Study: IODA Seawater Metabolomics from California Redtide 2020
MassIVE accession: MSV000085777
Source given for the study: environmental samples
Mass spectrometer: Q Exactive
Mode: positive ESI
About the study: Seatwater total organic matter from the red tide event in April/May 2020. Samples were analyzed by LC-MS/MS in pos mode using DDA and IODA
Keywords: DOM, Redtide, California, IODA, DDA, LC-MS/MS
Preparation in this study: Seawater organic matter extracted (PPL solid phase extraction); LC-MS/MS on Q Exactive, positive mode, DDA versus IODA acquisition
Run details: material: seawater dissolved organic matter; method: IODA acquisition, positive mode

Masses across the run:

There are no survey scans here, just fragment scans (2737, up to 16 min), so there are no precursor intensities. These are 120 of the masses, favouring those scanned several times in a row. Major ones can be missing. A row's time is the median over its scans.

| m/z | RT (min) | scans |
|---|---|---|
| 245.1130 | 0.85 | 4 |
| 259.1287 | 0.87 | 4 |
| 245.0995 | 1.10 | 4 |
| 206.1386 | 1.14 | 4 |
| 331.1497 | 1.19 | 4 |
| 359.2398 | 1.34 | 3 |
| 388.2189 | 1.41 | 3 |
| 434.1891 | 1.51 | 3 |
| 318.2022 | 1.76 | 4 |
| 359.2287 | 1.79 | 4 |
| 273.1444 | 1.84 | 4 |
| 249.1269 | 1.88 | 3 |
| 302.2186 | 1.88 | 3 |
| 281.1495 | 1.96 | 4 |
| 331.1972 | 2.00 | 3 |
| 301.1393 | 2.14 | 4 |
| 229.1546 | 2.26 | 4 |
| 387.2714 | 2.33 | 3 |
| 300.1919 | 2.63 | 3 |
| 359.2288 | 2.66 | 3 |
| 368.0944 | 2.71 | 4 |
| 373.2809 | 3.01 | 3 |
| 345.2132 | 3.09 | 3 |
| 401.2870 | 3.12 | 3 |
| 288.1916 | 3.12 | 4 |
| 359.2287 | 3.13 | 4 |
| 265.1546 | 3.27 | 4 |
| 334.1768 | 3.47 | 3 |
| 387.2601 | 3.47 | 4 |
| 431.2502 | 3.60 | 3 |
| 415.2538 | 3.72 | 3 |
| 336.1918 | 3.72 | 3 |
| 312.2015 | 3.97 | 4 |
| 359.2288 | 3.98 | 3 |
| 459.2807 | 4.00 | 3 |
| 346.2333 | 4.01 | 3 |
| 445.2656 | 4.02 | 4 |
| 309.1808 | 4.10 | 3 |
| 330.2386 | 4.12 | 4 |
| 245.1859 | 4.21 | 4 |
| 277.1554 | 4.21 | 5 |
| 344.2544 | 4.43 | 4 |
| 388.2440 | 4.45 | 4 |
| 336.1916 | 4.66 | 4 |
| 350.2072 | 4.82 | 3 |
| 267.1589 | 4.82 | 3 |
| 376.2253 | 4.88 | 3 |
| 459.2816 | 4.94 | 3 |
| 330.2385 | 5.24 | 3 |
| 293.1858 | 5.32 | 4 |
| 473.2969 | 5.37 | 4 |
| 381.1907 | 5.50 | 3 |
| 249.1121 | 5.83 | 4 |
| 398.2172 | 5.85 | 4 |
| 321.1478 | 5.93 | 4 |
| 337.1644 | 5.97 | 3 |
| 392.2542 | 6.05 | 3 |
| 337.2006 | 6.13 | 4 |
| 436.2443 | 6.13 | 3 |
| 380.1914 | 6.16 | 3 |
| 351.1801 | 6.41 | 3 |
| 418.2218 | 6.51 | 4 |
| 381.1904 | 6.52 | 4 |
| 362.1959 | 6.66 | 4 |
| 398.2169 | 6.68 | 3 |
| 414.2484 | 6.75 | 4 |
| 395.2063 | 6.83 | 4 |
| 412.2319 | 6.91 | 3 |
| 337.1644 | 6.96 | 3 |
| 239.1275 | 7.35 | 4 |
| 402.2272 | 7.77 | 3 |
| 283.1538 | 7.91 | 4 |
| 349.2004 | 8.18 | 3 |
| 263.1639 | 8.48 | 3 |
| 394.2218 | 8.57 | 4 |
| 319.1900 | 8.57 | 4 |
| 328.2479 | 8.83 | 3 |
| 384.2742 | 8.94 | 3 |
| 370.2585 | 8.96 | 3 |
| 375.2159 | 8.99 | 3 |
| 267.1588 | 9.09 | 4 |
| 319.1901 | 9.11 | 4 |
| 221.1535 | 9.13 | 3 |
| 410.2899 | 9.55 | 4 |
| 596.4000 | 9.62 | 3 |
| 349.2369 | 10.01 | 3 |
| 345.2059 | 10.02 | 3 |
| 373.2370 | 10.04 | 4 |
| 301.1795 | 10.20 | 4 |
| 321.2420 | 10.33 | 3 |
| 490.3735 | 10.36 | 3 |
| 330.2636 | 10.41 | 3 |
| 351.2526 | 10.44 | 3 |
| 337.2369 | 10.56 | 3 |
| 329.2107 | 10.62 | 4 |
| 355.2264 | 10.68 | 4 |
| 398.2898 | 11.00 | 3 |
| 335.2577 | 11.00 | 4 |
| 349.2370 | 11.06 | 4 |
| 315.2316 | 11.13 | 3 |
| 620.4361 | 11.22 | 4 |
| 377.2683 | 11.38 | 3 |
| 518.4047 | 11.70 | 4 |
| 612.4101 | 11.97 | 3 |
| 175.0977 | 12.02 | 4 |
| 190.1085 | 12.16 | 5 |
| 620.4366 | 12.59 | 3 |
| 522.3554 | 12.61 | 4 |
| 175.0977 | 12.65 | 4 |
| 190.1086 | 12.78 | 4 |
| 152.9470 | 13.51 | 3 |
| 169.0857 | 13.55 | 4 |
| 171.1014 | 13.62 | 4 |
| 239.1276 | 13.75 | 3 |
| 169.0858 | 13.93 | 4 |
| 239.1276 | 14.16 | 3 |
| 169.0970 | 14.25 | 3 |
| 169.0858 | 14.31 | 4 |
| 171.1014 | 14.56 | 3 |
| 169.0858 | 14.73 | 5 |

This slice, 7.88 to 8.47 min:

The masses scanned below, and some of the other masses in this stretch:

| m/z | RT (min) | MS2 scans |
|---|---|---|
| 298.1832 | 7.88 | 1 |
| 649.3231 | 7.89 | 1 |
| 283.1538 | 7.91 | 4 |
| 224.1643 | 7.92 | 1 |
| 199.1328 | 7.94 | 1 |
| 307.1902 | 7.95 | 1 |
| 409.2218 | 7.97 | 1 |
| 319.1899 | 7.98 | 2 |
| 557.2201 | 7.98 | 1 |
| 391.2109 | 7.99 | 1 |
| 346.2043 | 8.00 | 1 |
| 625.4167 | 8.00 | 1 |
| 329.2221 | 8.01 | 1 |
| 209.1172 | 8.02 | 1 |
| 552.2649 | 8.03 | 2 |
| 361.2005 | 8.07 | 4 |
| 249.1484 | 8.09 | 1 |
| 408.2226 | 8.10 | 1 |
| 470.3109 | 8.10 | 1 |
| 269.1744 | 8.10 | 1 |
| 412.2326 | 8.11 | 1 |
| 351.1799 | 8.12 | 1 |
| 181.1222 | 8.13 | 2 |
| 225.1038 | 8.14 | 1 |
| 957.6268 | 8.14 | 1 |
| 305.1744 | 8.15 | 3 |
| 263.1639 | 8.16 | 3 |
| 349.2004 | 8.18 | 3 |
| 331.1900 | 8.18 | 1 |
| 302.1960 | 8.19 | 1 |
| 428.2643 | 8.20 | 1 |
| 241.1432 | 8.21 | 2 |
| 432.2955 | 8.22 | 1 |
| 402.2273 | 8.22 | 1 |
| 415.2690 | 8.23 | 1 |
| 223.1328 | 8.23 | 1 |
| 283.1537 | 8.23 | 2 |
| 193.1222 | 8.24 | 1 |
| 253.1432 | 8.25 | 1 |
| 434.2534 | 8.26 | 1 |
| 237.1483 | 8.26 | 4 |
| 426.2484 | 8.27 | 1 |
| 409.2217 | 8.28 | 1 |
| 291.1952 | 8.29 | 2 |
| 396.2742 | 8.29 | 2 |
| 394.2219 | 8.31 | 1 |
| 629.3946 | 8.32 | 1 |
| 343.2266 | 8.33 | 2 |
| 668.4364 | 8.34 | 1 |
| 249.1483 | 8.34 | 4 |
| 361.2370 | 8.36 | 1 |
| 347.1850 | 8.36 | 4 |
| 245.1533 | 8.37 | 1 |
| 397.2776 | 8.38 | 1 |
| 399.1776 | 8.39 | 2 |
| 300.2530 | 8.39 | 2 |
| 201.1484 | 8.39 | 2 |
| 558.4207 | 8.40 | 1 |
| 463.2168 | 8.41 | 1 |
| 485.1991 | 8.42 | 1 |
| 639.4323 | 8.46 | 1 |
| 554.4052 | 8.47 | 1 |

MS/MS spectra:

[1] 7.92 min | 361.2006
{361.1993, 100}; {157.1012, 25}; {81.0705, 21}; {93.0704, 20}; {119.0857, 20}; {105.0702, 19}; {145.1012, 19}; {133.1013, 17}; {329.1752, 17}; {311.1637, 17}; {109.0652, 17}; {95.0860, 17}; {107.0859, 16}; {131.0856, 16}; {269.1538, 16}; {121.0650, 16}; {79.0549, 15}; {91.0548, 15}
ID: Ion formula C21H29O5+; adduct and structure open.
Peaks: 79.0549: C6H7+ | 81.0705: C6H9+ | 91.0548: C7H7+ | 93.0704: C7H9+ | 95.0860: C7H11+ | 105.0702: C8H9+ | 107.0859: C8H11+ | 109.0652: C7H9O+ | 119.0857: C9H11+ | 121.0650: C8H9O+ | 157.1012: C12H13+ | 269.1538: C18H21O2+ (C3H8O3 lost) | 311.1637: C20H23O3+ | 329.1752: C20H25O4+ (CH4O lost) | 361.1993: C21H29O5+ (precursor)

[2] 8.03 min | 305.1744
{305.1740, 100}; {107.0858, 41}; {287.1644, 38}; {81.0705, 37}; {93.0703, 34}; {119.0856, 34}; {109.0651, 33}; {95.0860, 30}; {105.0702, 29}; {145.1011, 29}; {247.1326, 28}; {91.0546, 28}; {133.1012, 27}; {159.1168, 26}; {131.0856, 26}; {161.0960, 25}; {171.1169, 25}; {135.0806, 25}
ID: Ion formula C18H25O4+; adduct and structure open.
Peaks: 81.0705: C6H9+ | 91.0546: C7H7+ | 93.0703: C7H9+ | 95.0860: C7H11+ | 105.0702: C8H9+ | 107.0858: C8H11+ (C10H14O4 lost) | 109.0651: C7H9O+ (C11H16O3 lost) | 119.0856: C9H11+ (C9H14O4 lost) | 159.1168: C12H15+ (C6H10O4 lost) | 161.0960: C11H13O+ (C7H12O3 lost) | 171.1169: C13H15+ (C5H10O4 lost) | 247.1326: C15H19O3+ (C3H6O lost) | 287.1644: C18H23O3+ (H2O lost) | 305.1740: C18H25O4+ (precursor)

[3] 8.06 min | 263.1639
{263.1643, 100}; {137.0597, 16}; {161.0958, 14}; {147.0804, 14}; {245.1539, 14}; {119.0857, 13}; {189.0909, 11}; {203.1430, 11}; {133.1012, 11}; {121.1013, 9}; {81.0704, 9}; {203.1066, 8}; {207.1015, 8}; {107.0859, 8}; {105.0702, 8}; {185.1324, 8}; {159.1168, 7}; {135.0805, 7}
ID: Ion formula C16H23O3+; adduct and structure open.
Peaks: 81.0704: C6H9+ (C10H14O3 lost) | 105.0702: C8H9+ (C8H14O3 lost) | 107.0859: C8H11+ (C8H12O3 lost) | 119.0857: C9H11+ (C7H12O3 lost) | 137.0597: C8H9O2+ (C8H14O lost) | 147.0804: C10H11O+ (C6H12O2 lost) | 159.1168: C12H15+ (C4H8O3 lost) | 161.0958: C11H13O+ (C5H10O2 lost) | 185.1324: C14H17+ (C2H6O3 lost) | 189.0909: C12H13O2+ (C4H10O lost) | 203.1066: C13H15O2+ (C3H8O lost) | 203.1430: C14H19O+ (C2H4O2 lost) | 207.1015: C12H15O3+ (C4H8 lost) | 245.1539: C16H21O2+ (H2O lost) | 263.1643: C16H23O3+ (precursor)

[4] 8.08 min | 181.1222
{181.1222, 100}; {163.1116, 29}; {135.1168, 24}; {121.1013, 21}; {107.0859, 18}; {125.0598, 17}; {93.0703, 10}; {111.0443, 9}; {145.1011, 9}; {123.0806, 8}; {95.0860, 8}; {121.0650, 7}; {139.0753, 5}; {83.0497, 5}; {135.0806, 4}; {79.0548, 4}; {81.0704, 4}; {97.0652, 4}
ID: Ion formula C11H17O2+; adduct and structure open. Likely class: Benzofurans.
Peaks: 79.0548: C6H7+ (C5H10O2 lost) | 81.0704: C6H9+ (C5H8O2 lost) | 83.0497: C5H7O+ (C6H10O lost) | 93.0703: C7H9+ (C4H8O2 lost) | 95.0860: C7H11+ (C4H6O2 lost) | 97.0652: C6H9O+ (C5H8O lost) | 107.0859: C8H11+ (C3H6O2 lost) | 111.0443: C6H7O2+ (C5H10 lost) | 121.0650: C8H9O+ (C3H8O lost) | 125.0598: C7H9O2+ (C4H8 lost) | 135.1168: C10H15+ (CH2O2 lost) | 139.0753: C8H11O2+ (C3H6 lost) | 163.1116: C11H15O+ (H2O lost) | 181.1222: C11H17O2+ (precursor)

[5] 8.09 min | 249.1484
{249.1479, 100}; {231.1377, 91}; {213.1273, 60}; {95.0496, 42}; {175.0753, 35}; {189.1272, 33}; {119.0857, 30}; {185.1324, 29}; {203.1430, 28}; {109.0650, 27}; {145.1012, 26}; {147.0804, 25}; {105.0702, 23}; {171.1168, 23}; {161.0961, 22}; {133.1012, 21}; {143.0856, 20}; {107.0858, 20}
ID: C15H21O3+; most likely C15H20O3 as [M+H]+. No structure assigned.
Peaks: 95.0496: C6H7O+ (C9H14O2 lost) | 105.0702: C8H9+ (C7H12O3 lost) | 107.0858: C8H11+ (C7H10O3 lost) | 109.0650: C7H9O+ (C8H12O2 lost) | 119.0857: C9H11+ (C6H10O3 lost) | 143.0856: C11H11+ (C4H10O3 lost) | 147.0804: C10H11O+ (C5H10O2 lost) | 161.0961: C11H13O+ (C4H8O2 lost) | 171.1168: C13H15+ (C2H6O3 lost) | 175.0753: C11H11O2+ (C4H10O lost) | 185.1324: C14H17+ (CH2O2 + H2O lost) | 189.1272: C13H17O+ (C2H4O2 lost) | 203.1430: C14H19O+ (CH2O2 lost) | 213.1273: C15H17O+ (2 H2O lost) | 231.1377: C15H19O2+ (H2O lost) | 249.1479: C15H21O3+ (precursor)

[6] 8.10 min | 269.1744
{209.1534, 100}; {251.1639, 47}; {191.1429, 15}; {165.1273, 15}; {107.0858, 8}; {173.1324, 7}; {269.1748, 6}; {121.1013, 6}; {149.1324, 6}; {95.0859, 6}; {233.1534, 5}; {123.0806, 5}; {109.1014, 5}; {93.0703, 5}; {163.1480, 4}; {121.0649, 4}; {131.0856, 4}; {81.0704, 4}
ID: C15H25O4+; most likely C15H24O4 as [M+H]+. No structure assigned.
Peaks: 81.0704: C6H9+ (C9H16O4 lost) | 93.0703: C7H9+ (C8H16O4 lost) | 95.0859: C7H11+ (C8H14O4 lost) | 107.0858: C8H11+ (C7H14O4 lost) | 109.1014: C8H13+ (C7H12O4 lost) | 121.0649: C8H9O+ (C7H16O3 lost) | 149.1324: C11H17+ (C4H8O4 lost) | 163.1480: C12H19+ (C3H6O4 lost) | 165.1273: C11H17O+ (C4H8O3 lost) | 173.1324: C13H17+ | 191.1429: C13H19O+ (C2H6O3 lost) | 209.1534: C13H21O2+ (C2H4O2 lost) | 233.1534: C15H21O2+ (2 H2O lost) | 251.1639: C15H23O3+ (H2O lost) | 269.1748: C15H25O4+ (precursor)

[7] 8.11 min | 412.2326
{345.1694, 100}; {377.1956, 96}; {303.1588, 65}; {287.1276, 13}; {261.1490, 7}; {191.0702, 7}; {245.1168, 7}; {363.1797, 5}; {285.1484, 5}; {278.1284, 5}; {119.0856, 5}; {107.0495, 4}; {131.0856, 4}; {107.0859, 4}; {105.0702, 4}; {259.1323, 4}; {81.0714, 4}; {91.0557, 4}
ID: C21H34NO7+; most likely C21H30O7 as [M+NH4]+. No structure assigned.
Peaks: 105.0702: C8H9+ | 107.0495: C7H7O+ | 107.0859: C8H11+ | 119.0856: C9H11+ | 191.0702: C11H11O3+ | 261.1490: C16H21O3+ (C5H13NO4 lost) | 285.1484: C18H21O3+ | 303.1588: C18H23O4+ | 345.1694: C20H25O5+ | 363.1797: C20H27O6+ | 377.1956: C21H29O6+ (H2O + NH3 lost)

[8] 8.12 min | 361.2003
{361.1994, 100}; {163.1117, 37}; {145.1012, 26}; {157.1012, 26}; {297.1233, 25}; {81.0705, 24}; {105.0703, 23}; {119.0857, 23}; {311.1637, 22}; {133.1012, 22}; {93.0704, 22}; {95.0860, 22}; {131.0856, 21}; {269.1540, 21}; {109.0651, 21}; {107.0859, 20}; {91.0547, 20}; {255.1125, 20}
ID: Ion formula C21H29O5+; adduct and structure open.
Peaks: 81.0705: C6H9+ | 91.0547: C7H7+ | 93.0704: C7H9+ | 95.0860: C7H11+ | 105.0703: C8H9+ | 107.0859: C8H11+ | 109.0651: C7H9O+ | 119.0857: C9H11+ | 157.1012: C12H13+ | 163.1117: C11H15O+ (C10H14O4 lost) | 269.1540: C18H21O2+ (C3H8O3 lost) | 311.1637: C20H23O3+ | 361.1994: C21H29O5+ (precursor)

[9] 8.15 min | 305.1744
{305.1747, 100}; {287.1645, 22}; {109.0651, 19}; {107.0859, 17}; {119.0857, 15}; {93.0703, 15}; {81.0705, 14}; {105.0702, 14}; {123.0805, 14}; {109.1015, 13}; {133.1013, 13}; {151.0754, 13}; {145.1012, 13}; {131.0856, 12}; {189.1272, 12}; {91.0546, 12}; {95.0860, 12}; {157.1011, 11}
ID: Ion formula C18H25O4+; adduct and structure open.
Peaks: 81.0705: C6H9+ | 91.0546: C7H7+ | 93.0703: C7H9+ | 95.0860: C7H11+ | 105.0702: C8H9+ | 107.0859: C8H11+ (C10H14O4 lost) | 109.0651: C7H9O+ (C11H16O3 lost) | 109.1015: C8H13+ (C10H12O4 lost) | 119.0857: C9H11+ (C9H14O4 lost) | 151.0754: C9H11O2+ (C9H14O2 lost) | 157.1011: C12H13+ (C6H12O4 lost) | 189.1272: C13H17O+ (C5H8O3 lost) | 287.1645: C18H23O3+ (H2O lost) | 305.1747: C18H25O4+ (precursor)

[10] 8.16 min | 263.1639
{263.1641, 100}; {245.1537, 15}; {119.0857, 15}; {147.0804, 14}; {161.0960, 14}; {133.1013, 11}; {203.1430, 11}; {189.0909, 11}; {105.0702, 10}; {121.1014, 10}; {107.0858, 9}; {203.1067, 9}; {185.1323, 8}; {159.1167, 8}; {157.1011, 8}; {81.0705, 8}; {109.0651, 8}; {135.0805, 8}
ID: Ion formula C16H23O3+; adduct and structure open.
Peaks: 81.0705: C6H9+ (C10H14O3 lost) | 105.0702: C8H9+ (C8H14O3 lost) | 107.0858: C8H11+ (C8H12O3 lost) | 109.0651: C7H9O+ (C9H14O2 lost) | 119.0857: C9H11+ (C7H12O3 lost) | 147.0804: C10H11O+ (C6H12O2 lost) | 157.1011: C12H13+ (C4H10O3 lost) | 159.1167: C12H15+ (C4H8O3 lost) | 161.0960: C11H13O+ (C5H10O2 lost) | 185.1323: C14H17+ (C2H6O3 lost) | 189.0909: C12H13O2+ (C4H10O lost) | 203.1067: C13H15O2+ (C3H8O lost) | 203.1430: C14H19O+ (C2H4O2 lost) | 245.1537: C16H21O2+ (H2O lost) | 263.1641: C16H23O3+ (precursor)

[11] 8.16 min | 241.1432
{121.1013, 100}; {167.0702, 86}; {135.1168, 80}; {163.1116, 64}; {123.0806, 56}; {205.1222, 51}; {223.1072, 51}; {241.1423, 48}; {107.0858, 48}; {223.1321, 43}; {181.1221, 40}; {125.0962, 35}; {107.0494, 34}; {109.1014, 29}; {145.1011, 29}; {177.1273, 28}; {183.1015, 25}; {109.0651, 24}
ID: C13H21O4+; most likely C13H20O4 as [M+H]+. No structure assigned.
Peaks: 107.0494: C7H7O+ (C6H14O3 lost) | 107.0858: C8H11+ (C5H10O4 lost) | 109.0651: C7H9O+ (C6H12O3 lost) | 109.1014: C8H13+ (C5H8O4 lost) | 125.0962: C8H13O+ (C5H8O3 lost) | 135.1168: C10H15+ (C3H6O4 lost) | 163.1116: C11H15O+ (C2H6O3 lost) | 167.0702: C9H11O3+ (C4H10O lost) | 177.1273: C12H17O+ (CH2O2 + H2O lost) | 181.1221: C11H17O2+ (C2H4O2 lost) | 183.1015: C10H15O3+ (C3H6O lost) | 205.1222: C13H17O2+ (2 H2O lost) | 223.1321: C13H19O3+ (H2O lost) | 241.1423: C13H21O4+ (precursor)

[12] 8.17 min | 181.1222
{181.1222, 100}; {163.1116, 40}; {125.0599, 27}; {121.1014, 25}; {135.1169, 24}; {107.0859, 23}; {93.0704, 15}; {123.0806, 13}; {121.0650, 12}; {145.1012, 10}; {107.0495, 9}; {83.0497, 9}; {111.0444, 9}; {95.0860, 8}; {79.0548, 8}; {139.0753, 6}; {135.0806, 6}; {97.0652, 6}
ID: Ion formula C11H17O2+; adduct and structure open.
Peaks: 79.0548: C6H7+ (C5H10O2 lost) | 83.0497: C5H7O+ (C6H10O lost) | 93.0704: C7H9+ (C4H8O2 lost) | 95.0860: C7H11+ (C4H6O2 lost) | 97.0652: C6H9O+ (C5H8O lost) | 107.0495: C7H7O+ (C4H10O lost) | 107.0859: C8H11+ (C3H6O2 lost) | 111.0444: C6H7O2+ (C5H10 lost) | 121.0650: C8H9O+ (C3H8O lost) | 125.0599: C7H9O2+ (C4H8 lost) | 135.1169: C10H15+ (CH2O2 lost) | 139.0753: C8H11O2+ (C3H6 lost) | 163.1116: C11H15O+ (H2O lost) | 181.1222: C11H17O2+ (precursor)

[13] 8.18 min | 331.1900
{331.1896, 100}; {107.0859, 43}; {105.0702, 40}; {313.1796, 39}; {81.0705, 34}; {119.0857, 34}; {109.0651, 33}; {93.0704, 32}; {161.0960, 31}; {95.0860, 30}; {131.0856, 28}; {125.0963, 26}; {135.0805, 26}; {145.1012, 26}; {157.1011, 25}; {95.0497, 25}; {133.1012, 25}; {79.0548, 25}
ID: Ion formula C20H27O4+; adduct and structure open.
Peaks: 79.0548: C6H7+ | 81.0705: C6H9+ | 93.0704: C7H9+ | 95.0497: C6H7O+ | 95.0860: C7H11+ | 105.0702: C8H9+ | 107.0859: C8H11+ | 109.0651: C7H9O+ | 119.0857: C9H11+ | 125.0963: C8H13O+ | 157.1011: C12H13+ (C8H14O4 lost) | 161.0960: C11H13O+ (C9H14O3 lost) | 313.1796: C20H25O3+ (H2O lost) | 331.1896: C20H27O4+ (precursor)

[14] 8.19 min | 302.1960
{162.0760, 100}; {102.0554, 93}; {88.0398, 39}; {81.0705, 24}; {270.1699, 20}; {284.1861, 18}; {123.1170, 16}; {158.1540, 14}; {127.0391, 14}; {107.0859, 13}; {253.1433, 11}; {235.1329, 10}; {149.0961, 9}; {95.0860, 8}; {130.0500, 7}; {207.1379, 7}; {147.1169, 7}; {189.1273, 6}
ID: Ion formula C15H28NO5+; adduct and structure open.
Peaks: 81.0705: C6H9+ | 88.0398: C3H6NO2+ | 95.0860: C7H11+ | 102.0554: C4H8NO2+ | 107.0859: C8H11+ (C7H17NO5 lost) | 123.1170: C9H15+ (C6H13NO5 lost) | 127.0391: C6H7O3+ (C9H21NO2 lost) | 130.0500: C5H8NO3+ (C10H20O2 lost) | 147.1169: C11H15+ | 149.0961: C10H13O+ | 158.1540: C9H20NO+ (C6H8O4 lost) | 162.0760: C6H12NO4+ (C9H16O lost) | 189.1273: C13H17O+ | 207.1379: C13H19O2+ | 235.1329: C14H19O3+ | 253.1433: C14H21O4+ | 270.1699: C14H24NO4+ (CH4O lost) | 284.1861: C15H26NO4+ (H2O lost)

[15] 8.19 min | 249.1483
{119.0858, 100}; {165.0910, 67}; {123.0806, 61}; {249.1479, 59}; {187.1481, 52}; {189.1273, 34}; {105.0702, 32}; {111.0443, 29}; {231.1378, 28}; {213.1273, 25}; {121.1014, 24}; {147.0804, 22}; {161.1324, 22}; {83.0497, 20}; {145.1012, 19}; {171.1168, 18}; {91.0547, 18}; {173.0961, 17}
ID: C15H21O3+; most likely C15H20O3 as [M+H]+. No structure assigned.
Peaks: 83.0497: C5H7O+ (C10H14O2 lost) | 91.0547: C7H7+ (C8H14O3 lost) | 105.0702: C8H9+ (C7H12O3 lost) | 111.0443: C6H7O2+ (C9H14O lost) | 119.0858: C9H11+ (C6H10O3 lost) | 147.0804: C10H11O+ (C5H10O2 lost) | 161.1324: C12H17+ (C3H4O3 lost) | 165.0910: C10H13O2+ (C5H8O lost) | 171.1168: C13H15+ (C2H6O3 lost) | 173.0961: C12H13O+ (C3H8O2 lost) | 187.1481: C14H19+ (CH2O3 lost) | 189.1273: C13H17O+ (C2H4O2 lost) | 213.1273: C15H17O+ (2 H2O lost) | 231.1378: C15H19O2+ (H2O lost) | 249.1479: C15H21O3+ (precursor)

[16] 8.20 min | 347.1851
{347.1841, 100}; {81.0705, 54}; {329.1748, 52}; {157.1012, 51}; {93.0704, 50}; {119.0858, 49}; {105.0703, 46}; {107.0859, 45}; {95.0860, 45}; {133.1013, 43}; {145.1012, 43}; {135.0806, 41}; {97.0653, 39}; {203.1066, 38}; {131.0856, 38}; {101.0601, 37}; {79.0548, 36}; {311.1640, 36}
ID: Ion formula C20H27O5+; adduct and structure open.
Peaks: 79.0548: C6H7+ | 81.0705: C6H9+ | 93.0704: C7H9+ | 95.0860: C7H11+ | 97.0653: C6H9O+ | 101.0601: C5H9O2+ | 105.0703: C8H9+ | 107.0859: C8H11+ | 119.0858: C9H11+ | 157.1012: C12H13+ (C8H14O5 lost) | 203.1066: C13H15O2+ (C7H12O3 lost) | 311.1640: C20H23O3+ (2 H2O lost) | 329.1748: C20H25O4+ (H2O lost) | 347.1841: C20H27O5+ (precursor)

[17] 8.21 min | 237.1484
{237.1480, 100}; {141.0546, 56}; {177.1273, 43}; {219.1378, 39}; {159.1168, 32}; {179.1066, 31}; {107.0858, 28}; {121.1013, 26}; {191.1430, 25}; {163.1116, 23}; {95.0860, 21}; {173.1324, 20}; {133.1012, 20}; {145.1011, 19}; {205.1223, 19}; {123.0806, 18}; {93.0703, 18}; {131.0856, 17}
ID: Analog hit: Walleminone | C=C1CC(O)C(O)C(C)C(=O)CC2C1CC2(C)C | [M+H-H2O]+ | delta +1.9793 | +O -CH2. That gives C14H21O3+. The scaffold is a hypothesis.
Peaks: 93.0703: C7H9+ (C7H12O3 lost) | 95.0860: C7H11+ (C7H10O3 lost) | 107.0858: C8H11+ (C6H10O3 lost) | 159.1168: C12H15+ (C2H6O3 lost) | 163.1116: C11H15O+ (C3H6O2 lost) | 173.1324: C13H17+ (CH2O2 + H2O lost) | 177.1273: C12H17O+ (C2H4O2 lost) | 179.1066: C11H15O2+ (C3H6O lost) | 191.1430: C13H19O+ (CH2O2 lost) | 219.1378: C14H19O2+ (H2O lost) | 237.1480: C14H21O3+ (precursor)

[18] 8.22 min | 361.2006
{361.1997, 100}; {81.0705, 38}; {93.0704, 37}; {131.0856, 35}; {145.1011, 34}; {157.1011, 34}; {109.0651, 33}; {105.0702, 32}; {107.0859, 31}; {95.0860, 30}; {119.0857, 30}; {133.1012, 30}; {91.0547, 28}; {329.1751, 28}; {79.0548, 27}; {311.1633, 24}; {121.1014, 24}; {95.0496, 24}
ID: Ion formula C21H29O5+; adduct and structure open.
Peaks: 79.0548: C6H7+ | 81.0705: C6H9+ | 91.0547: C7H7+ | 93.0704: C7H9+ | 95.0496: C6H7O+ | 95.0860: C7H11+ | 105.0702: C8H9+ | 107.0859: C8H11+ | 109.0651: C7H9O+ | 119.0857: C9H11+ | 157.1011: C12H13+ | 311.1633: C20H23O3+ | 329.1751: C20H25O4+ (CH4O lost) | 361.1997: C21H29O5+ (precursor)

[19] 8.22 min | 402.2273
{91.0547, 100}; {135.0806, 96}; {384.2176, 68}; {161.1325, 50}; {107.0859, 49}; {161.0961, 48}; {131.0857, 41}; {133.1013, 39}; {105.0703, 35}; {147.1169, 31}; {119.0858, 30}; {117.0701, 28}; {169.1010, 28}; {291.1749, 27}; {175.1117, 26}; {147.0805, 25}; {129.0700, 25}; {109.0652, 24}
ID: Ion formula C23H32NO5+; adduct and structure open.
Peaks: 91.0547: C7H7+ | 105.0703: C8H9+ | 107.0859: C8H11+ | 109.0652: C7H9O+ | 117.0701: C9H9+ | 119.0858: C9H11+ | 129.0700: C10H9+ | 147.0805: C10H11O+ | 147.1169: C11H15+ | 161.0961: C11H13O+ | 161.1325: C12H17+ | 169.1010: C13H13+ | 175.1117: C12H15O+ | 291.1749: C21H23O+ | 384.2176: C23H30NO4+ (H2O lost)

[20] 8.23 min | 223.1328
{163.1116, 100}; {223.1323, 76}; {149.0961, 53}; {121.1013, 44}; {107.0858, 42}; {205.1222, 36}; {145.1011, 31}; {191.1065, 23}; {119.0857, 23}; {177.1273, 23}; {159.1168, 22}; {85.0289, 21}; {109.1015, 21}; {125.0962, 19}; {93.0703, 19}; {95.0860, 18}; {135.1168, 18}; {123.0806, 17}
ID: Ion formula C13H19O3+; adduct and structure open.
Peaks: 85.0289: C4H5O2+ (C9H14O lost) | 93.0703: C7H9+ (C6H10O3 lost) | 95.0860: C7H11+ (C6H8O3 lost) | 107.0858: C8H11+ (C5H8O3 lost) | 109.1015: C8H13+ (C5H6O3 lost) | 119.0857: C9H11+ (C4H8O3 lost) | 125.0962: C8H13O+ (C5H6O2 lost) | 135.1168: C10H15+ (C3H4O3 lost) | 149.0961: C10H13O+ (C3H6O2 lost) | 159.1168: C12H15+ (CH2O2 + H2O lost) | 163.1116: C11H15O+ (C2H4O2 lost) | 177.1273: C12H17O+ (CH2O2 lost) | 191.1065: C12H15O2+ (CH4O lost) | 205.1222: C13H17O2+ (H2O lost) | 223.1323: C13H19O3+ (precursor)

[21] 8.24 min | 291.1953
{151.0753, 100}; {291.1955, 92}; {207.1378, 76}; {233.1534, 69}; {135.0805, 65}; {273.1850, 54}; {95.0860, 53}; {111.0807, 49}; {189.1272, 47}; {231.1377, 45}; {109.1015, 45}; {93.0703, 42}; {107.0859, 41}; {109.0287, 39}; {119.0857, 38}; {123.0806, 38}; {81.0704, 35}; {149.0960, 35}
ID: Ion formula C18H27O3+; adduct and structure open.
Peaks: 81.0704: C6H9+ | 93.0703: C7H9+ (C11H18O3 lost) | 95.0860: C7H11+ (C11H16O3 lost) | 107.0859: C8H11+ (C10H16O3 lost) | 109.0287: C6H5O2+ (C12H22O lost) | 109.1015: C8H13+ (C10H14O3 lost) | 111.0807: C7H11O+ (C11H16O2 lost) | 119.0857: C9H11+ (C9H16O3 lost) | 149.0960: C10H13O+ (C8H14O2 lost) | 151.0753: C9H11O2+ (C9H16O lost) | 189.1272: C13H17O+ (C5H10O2 lost) | 207.1378: C13H19O2+ (C5H8O lost) | 231.1377: C15H19O2+ (C3H8O lost) | 233.1534: C15H21O2+ (C3H6O lost) | 273.1850: C18H25O2+ (H2O lost) | 291.1955: C18H27O3+ (precursor)

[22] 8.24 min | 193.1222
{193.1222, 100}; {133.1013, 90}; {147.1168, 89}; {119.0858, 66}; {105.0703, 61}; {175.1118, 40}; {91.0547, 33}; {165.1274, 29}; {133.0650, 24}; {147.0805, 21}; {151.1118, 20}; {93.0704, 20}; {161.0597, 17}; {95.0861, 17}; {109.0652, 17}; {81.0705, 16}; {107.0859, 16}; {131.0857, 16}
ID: Ion formula C12H17O2+; adduct and structure open.
Peaks: 81.0705: C6H9+ (C6H8O2 lost) | 91.0547: C7H7+ (C5H10O2 lost) | 93.0704: C7H9+ (C5H8O2 lost) | 95.0861: C7H11+ (C5H6O2 lost) | 105.0703: C8H9+ (C4H8O2 lost) | 107.0859: C8H11+ (C4H6O2 lost) | 109.0652: C7H9O+ (C5H8O lost) | 119.0858: C9H11+ (C3H6O2 lost) | 133.0650: C9H9O+ (C3H8O lost) | 147.0805: C10H11O+ (C2H6O lost) | 147.1168: C11H15+ (CH2O2 lost) | 151.1118: C10H15O+ (C2H2O lost) | 165.1274: C11H17O+ (CO lost) | 175.1118: C12H15O+ (H2O lost) | 193.1222: C12H17O2+ (precursor)

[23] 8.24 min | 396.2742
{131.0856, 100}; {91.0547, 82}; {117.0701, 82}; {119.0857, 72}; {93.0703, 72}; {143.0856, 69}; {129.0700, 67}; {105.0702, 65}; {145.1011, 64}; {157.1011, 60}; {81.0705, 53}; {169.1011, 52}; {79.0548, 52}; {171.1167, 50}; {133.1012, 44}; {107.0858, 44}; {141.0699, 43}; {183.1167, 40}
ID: Ion formula C22H38NO5+; adduct and structure open.
Peaks: 79.0548: C6H7+ | 81.0705: C6H9+ | 91.0547: C7H7+ | 93.0703: C7H9+ | 105.0702: C8H9+ | 107.0858: C8H11+ | 117.0701: C9H9+ | 119.0857: C9H11+ | 129.0700: C10H9+ | 141.0699: C11H9+ | 143.0856: C11H11+ | 157.1011: C12H13+ | 169.1011: C13H13+ | 171.1167: C13H15+ | 183.1167: C14H15+

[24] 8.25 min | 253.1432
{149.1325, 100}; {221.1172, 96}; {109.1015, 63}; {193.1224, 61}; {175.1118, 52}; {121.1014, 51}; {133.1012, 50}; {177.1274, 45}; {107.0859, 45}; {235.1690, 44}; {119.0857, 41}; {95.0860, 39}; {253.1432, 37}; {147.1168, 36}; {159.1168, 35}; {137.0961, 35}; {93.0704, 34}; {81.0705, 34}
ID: Ion formula C14H21O4+; adduct and structure open.
Peaks: 81.0705: C6H9+ (C8H12O4 lost) | 93.0704: C7H9+ (C7H12O4 lost) | 95.0860: C7H11+ (C7H10O4 lost) | 107.0859: C8H11+ (C6H10O4 lost) | 109.1015: C8H13+ (C6H8O4 lost) | 119.0857: C9H11+ (C5H10O4 lost) | 137.0961: C9H13O+ (C5H8O3 lost) | 147.1168: C11H15+ (C3H6O4 lost) | 149.1325: C11H17+ (C3H4O4 lost) | 159.1168: C12H15+ (C2H6O4 lost) | 175.1118: C12H15O+ (C2H6O3 lost) | 177.1274: C12H17O+ (C2H4O3 lost) | 193.1224: C12H17O2+ (C2H4O2 lost) | 221.1172: C13H17O3+ (CH4O lost) | 253.1432: C14H21O4+ (precursor)

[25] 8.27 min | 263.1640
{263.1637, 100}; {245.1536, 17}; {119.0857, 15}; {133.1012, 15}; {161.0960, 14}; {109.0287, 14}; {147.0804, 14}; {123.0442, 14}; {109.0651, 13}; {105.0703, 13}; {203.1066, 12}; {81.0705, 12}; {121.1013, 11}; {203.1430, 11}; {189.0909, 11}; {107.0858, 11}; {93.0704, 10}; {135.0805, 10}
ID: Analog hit: 8-[3-oxo-2-[(E)-pent-2-enyl]cyclopenten-1-yl]octanoic acid | CCC=CCC1=C(CCCCCCCC(=O)O)CCC1=O | [M+H]+ | delta -30.0470 | -C2H6. So [M+H]+ of C16H22O3. Treat the relationship as a lead only.
Peaks: 81.0705: C6H9+ (C10H14O3 lost) | 93.0704: C7H9+ (C9H14O3 lost) | 105.0703: C8H9+ (C8H14O3 lost) | 107.0858: C8H11+ (C8H12O3 lost) | 109.0651: C7H9O+ (C9H14O2 lost) | 119.0857: C9H11+ (C7H12O3 lost) | 147.0804: C10H11O+ (C6H12O2 lost) | 161.0960: C11H13O+ (C5H10O2 lost) | 189.0909: C12H13O2+ (C4H10O lost) | 203.1066: C13H15O2+ (C3H8O lost) | 245.1536: C16H21O2+ (H2O lost) | 263.1637: C16H23O3+ (precursor)

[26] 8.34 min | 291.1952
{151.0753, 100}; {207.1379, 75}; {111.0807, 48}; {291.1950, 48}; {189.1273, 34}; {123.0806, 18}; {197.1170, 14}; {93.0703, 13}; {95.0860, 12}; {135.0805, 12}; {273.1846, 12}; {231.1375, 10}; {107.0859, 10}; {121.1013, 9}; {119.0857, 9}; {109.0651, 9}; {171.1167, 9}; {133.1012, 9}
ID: Ion formula C18H27O3+; adduct and structure open.
Peaks: 93.0703: C7H9+ (C11H18O3 lost) | 95.0860: C7H11+ (C11H16O3 lost) | 107.0859: C8H11+ (C10H16O3 lost) | 109.0651: C7H9O+ (C11H18O2 lost) | 111.0807: C7H11O+ (C11H16O2 lost) | 119.0857: C9H11+ (C9H16O3 lost) | 151.0753: C9H11O2+ (C9H16O lost) | 171.1167: C13H15+ (C5H12O3 lost) | 189.1273: C13H17O+ (C5H10O2 lost) | 197.1170: C11H17O3+ (C7H10 lost) | 207.1379: C13H19O2+ (C5H8O lost) | 231.1375: C15H19O2+ (C3H8O lost) | 273.1846: C18H25O2+ (H2O lost) | 291.1950: C18H27O3+ (precursor)

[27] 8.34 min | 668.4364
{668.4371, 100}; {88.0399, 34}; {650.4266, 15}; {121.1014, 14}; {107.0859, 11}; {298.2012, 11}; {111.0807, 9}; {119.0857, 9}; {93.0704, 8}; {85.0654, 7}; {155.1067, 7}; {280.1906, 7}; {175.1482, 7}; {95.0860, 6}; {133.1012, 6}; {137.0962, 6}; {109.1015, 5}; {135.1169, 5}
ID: Ion formula C36H62NO10+; adduct and structure open.
Peaks: 85.0654: C5H9O+ | 88.0399: C3H6NO2+ | 93.0704: C7H9+ | 95.0860: C7H11+ | 107.0859: C8H11+ | 109.1015: C8H13+ | 111.0807: C7H11O+ | 119.0857: C9H11+ | 135.1169: C10H15+ | 137.0962: C9H13O+ | 155.1067: C9H15O2+ | 175.1482: C13H19+ | 280.1906: C16H26NO3+ | 298.2012: C16H28NO4+ | 650.4266: C36H60NO9+ (H2O lost) | 668.4371: C36H62NO10+ (precursor)

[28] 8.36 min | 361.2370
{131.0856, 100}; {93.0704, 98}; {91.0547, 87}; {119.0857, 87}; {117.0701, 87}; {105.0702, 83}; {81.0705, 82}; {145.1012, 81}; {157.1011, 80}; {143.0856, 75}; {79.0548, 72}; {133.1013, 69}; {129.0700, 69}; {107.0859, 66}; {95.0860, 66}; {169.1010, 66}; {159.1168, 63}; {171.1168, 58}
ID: Ion formula C22H33O4+; adduct and structure open.
Peaks: 79.0548: C6H7+ | 81.0705: C6H9+ | 91.0547: C7H7+ | 93.0704: C7H9+ | 95.0860: C7H11+ | 105.0702: C8H9+ | 107.0859: C8H11+ | 117.0701: C9H9+ | 119.0857: C9H11+ | 129.0700: C10H9+ | 143.0856: C11H11+ | 157.1011: C12H13+ | 159.1168: C12H15+ | 169.1010: C13H13+ (C9H20O4 lost) | 171.1168: C13H15+ (C9H18O4 lost)

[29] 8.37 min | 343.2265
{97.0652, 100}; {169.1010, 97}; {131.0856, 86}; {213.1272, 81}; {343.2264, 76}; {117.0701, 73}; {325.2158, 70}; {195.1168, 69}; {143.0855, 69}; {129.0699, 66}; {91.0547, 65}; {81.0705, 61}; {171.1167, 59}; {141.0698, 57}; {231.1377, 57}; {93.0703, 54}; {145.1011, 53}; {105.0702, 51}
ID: Ion formula C22H31O3+; adduct and structure open.
Peaks: 81.0705: C6H9+ | 91.0547: C7H7+ | 93.0703: C7H9+ | 97.0652: C6H9O+ | 105.0702: C8H9+ | 117.0701: C9H9+ | 129.0699: C10H9+ | 141.0698: C11H9+ | 143.0855: C11H11+ | 169.1010: C13H13+ (C9H18O3 lost) | 171.1167: C13H15+ (C9H16O3 lost) | 195.1168: C15H15+ (C7H16O3 lost) | 213.1272: C15H17O+ (C7H14O2 lost) | 231.1377: C15H19O2+ (C7H12O lost) | 325.2158: C22H29O2+ (H2O lost) | 343.2264: C22H31O3+ (precursor)

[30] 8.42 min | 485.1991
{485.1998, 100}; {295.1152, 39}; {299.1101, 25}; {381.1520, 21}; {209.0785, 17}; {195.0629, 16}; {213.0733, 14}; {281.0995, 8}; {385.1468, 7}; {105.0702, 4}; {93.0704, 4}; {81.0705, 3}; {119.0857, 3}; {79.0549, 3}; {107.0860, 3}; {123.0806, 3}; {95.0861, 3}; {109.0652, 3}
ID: C21H34NaO11+; most likely C21H34O11 as [M+Na]+. No structure assigned.
Possible structures for C21H34O11 [M+Na]+ (probability): COC(=O)CC(C)OC(=O)CC(C)OC(=O)CC(C)OC(=O)CC(C)OC(=O)CC(C)O (in silico) (0.23) | other (0.77)
Peaks: 79.0549: C6H7+ | 81.0705: C6H9+ | 93.0704: C7H9+ | 95.0861: C7H11+ | 105.0702: C8H9+ | 107.0860: C8H11+ | 109.0652: C7H9O+ | 119.0857: C9H11+ | 195.0629: C8H12NaO4+ | 209.0785: C9H14NaO4+ | 213.0733: C8H14NaO5+ | 281.0995: C12H18NaO6+ | 295.1152: C13H20NaO6+ (C8H14O5 lost) | 299.1101: C12H20NaO7+ (C9H14O4 lost) | 381.1520: C17H26NaO8+ (C4H8O3 lost) | 385.1468: C16H26NaO9+ (C5H8O2 lost) | 485.1998: C21H34NaO11+ (precursor)

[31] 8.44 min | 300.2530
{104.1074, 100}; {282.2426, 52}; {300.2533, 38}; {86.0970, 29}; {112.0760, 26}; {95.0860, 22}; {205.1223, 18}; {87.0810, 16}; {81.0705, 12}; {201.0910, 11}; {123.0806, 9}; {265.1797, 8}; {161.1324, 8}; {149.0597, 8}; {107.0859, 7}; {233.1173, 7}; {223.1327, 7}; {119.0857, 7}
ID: C17H34NO3+; most likely C17H33NO3 as [M+H]+. No structure assigned.
Peaks: 81.0705: C6H9+ | 86.0970: C5H12N+ | 87.0810: C5H11O+ | 95.0860: C7H11+ | 104.1074: C5H14NO+ (C12H20O2 lost) | 107.0859: C8H11+ | 112.0760: C6H10NO+ (C11H24O2 lost) | 119.0857: C9H11+ | 161.1324: C12H17+ | 282.2426: C17H32NO2+ (H2O lost) | 300.2533: C17H34NO3+ (precursor)

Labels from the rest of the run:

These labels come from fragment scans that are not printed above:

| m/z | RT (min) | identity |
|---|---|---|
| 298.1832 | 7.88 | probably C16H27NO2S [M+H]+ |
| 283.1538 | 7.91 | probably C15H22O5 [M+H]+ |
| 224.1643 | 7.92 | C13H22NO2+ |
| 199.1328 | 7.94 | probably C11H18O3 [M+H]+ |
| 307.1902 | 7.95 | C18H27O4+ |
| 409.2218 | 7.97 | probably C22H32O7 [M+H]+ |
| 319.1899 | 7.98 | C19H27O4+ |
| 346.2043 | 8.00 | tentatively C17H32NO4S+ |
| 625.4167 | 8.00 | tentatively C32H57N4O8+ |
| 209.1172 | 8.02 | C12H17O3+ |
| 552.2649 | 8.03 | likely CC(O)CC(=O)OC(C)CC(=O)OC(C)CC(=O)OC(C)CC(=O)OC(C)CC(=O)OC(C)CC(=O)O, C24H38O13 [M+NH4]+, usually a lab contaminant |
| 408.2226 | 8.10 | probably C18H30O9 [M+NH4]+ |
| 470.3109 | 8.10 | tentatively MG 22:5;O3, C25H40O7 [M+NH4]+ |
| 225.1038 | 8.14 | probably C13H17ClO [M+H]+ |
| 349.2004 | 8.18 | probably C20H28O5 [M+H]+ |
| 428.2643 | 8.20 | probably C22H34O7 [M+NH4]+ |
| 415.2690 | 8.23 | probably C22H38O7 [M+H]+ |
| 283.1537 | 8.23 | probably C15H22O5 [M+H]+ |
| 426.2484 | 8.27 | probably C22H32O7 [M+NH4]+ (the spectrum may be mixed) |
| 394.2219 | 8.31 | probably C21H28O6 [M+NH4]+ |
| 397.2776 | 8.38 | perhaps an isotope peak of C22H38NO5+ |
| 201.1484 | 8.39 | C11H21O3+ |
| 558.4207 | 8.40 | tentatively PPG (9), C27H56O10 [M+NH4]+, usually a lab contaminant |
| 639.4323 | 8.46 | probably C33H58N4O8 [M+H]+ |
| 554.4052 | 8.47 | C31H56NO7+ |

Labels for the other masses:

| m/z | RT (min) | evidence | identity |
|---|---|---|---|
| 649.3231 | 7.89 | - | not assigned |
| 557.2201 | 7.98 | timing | probably [M+Na]+ of the molecule that gives 552.2649 (C24H38O13), usually a lab contaminant |
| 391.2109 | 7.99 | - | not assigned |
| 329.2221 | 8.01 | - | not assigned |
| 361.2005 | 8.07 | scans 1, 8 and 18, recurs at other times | C21H29O5+ (perhaps background, or a peak's tail) |
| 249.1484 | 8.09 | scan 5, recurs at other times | probably C15H20O3 [M+H]+ (perhaps background, or a peak's tail) |
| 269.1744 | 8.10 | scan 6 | probably C15H24O4 [M+H]+ |
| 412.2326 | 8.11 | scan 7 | probably C21H30O7 [M+NH4]+ |
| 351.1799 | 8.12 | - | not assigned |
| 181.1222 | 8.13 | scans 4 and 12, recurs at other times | C11H17O2+ (perhaps background, or a peak's tail) |
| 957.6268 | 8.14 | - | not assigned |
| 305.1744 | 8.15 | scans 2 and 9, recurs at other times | C18H25O4+ (perhaps background, or a peak's tail) |
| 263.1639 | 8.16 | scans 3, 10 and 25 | probably C16H22O3 [M+H]+ |
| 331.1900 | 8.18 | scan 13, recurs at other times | C20H27O4+ (perhaps background, or a peak's tail) |
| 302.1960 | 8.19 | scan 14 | C15H28NO5+ |
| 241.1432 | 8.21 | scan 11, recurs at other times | probably C13H20O4 [M+H]+ (perhaps background, or a peak's tail) |
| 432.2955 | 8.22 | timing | probably [M+NH4]+ of the molecule that gives 415.2690 (C22H38O7) |
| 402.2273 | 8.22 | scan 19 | C23H32NO5+ |
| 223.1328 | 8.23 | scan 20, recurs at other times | C13H19O3+ (perhaps background, or a peak's tail) |
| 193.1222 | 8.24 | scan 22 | C12H17O2+ |
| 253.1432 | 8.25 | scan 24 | C14H21O4+ |
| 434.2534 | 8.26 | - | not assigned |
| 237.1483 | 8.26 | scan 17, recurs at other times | C14H21O3+ (perhaps background, or a peak's tail) |
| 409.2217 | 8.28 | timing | probably [M+H]+ of the molecule that gives 426.2484 (C22H32O7) |
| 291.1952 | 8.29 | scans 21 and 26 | C18H27O3+ |
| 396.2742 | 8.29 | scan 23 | C22H38NO5+ |
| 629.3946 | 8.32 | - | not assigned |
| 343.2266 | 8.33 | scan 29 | C22H31O3+ |
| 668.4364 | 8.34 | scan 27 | C36H62NO10+ |
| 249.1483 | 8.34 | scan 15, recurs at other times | probably C15H20O3 [M+H]+ (perhaps background, or a peak's tail) |
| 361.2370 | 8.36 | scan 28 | C22H33O4+ |
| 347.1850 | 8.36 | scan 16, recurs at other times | C20H27O5+ (perhaps background, or a peak's tail) |
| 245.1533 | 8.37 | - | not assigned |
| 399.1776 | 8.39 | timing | probably [M+Na]+ of the molecule that gives 394.2219 (C21H28O6) |
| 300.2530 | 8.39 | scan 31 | probably C17H33NO3 [M+H]+ |
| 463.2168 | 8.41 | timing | probably [M+H]+ of the molecule that gives 485.1991 (C21H34O11) |
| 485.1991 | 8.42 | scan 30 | probably C21H34O11 [M+Na]+ |

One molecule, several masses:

- At 8.03 min, 2 masses probably come from one molecule, likely CC(O)CC(=O)OC(C)CC(=O)OC(C)CC(=O)OC(C)CC(=O)OC(C)CC(=O)OC(C)CC(=O)O (C24H38O13), usually a lab contaminant: 552.2649 [M+NH4]+ and 557.2201 [M+Na]+.
- At 8.23 min, 2 masses probably come from one molecule, C22H38O7: 415.2690 [M+H]+ and 432.2955 [M+NH4]+.
- At 8.27 min, 2 masses probably come from one molecule, C22H32O7: 426.2484 [M+NH4]+ and 409.2217 [M+H]+.
- At 8.31 min, 2 masses probably come from one molecule, C21H28O6: 394.2219 [M+NH4]+ and 399.1776 [M+Na]+.
- At 8.42 min, 2 masses probably come from one molecule, C21H34O11: 485.1991 [M+Na]+ and 463.2168 [M+H]+.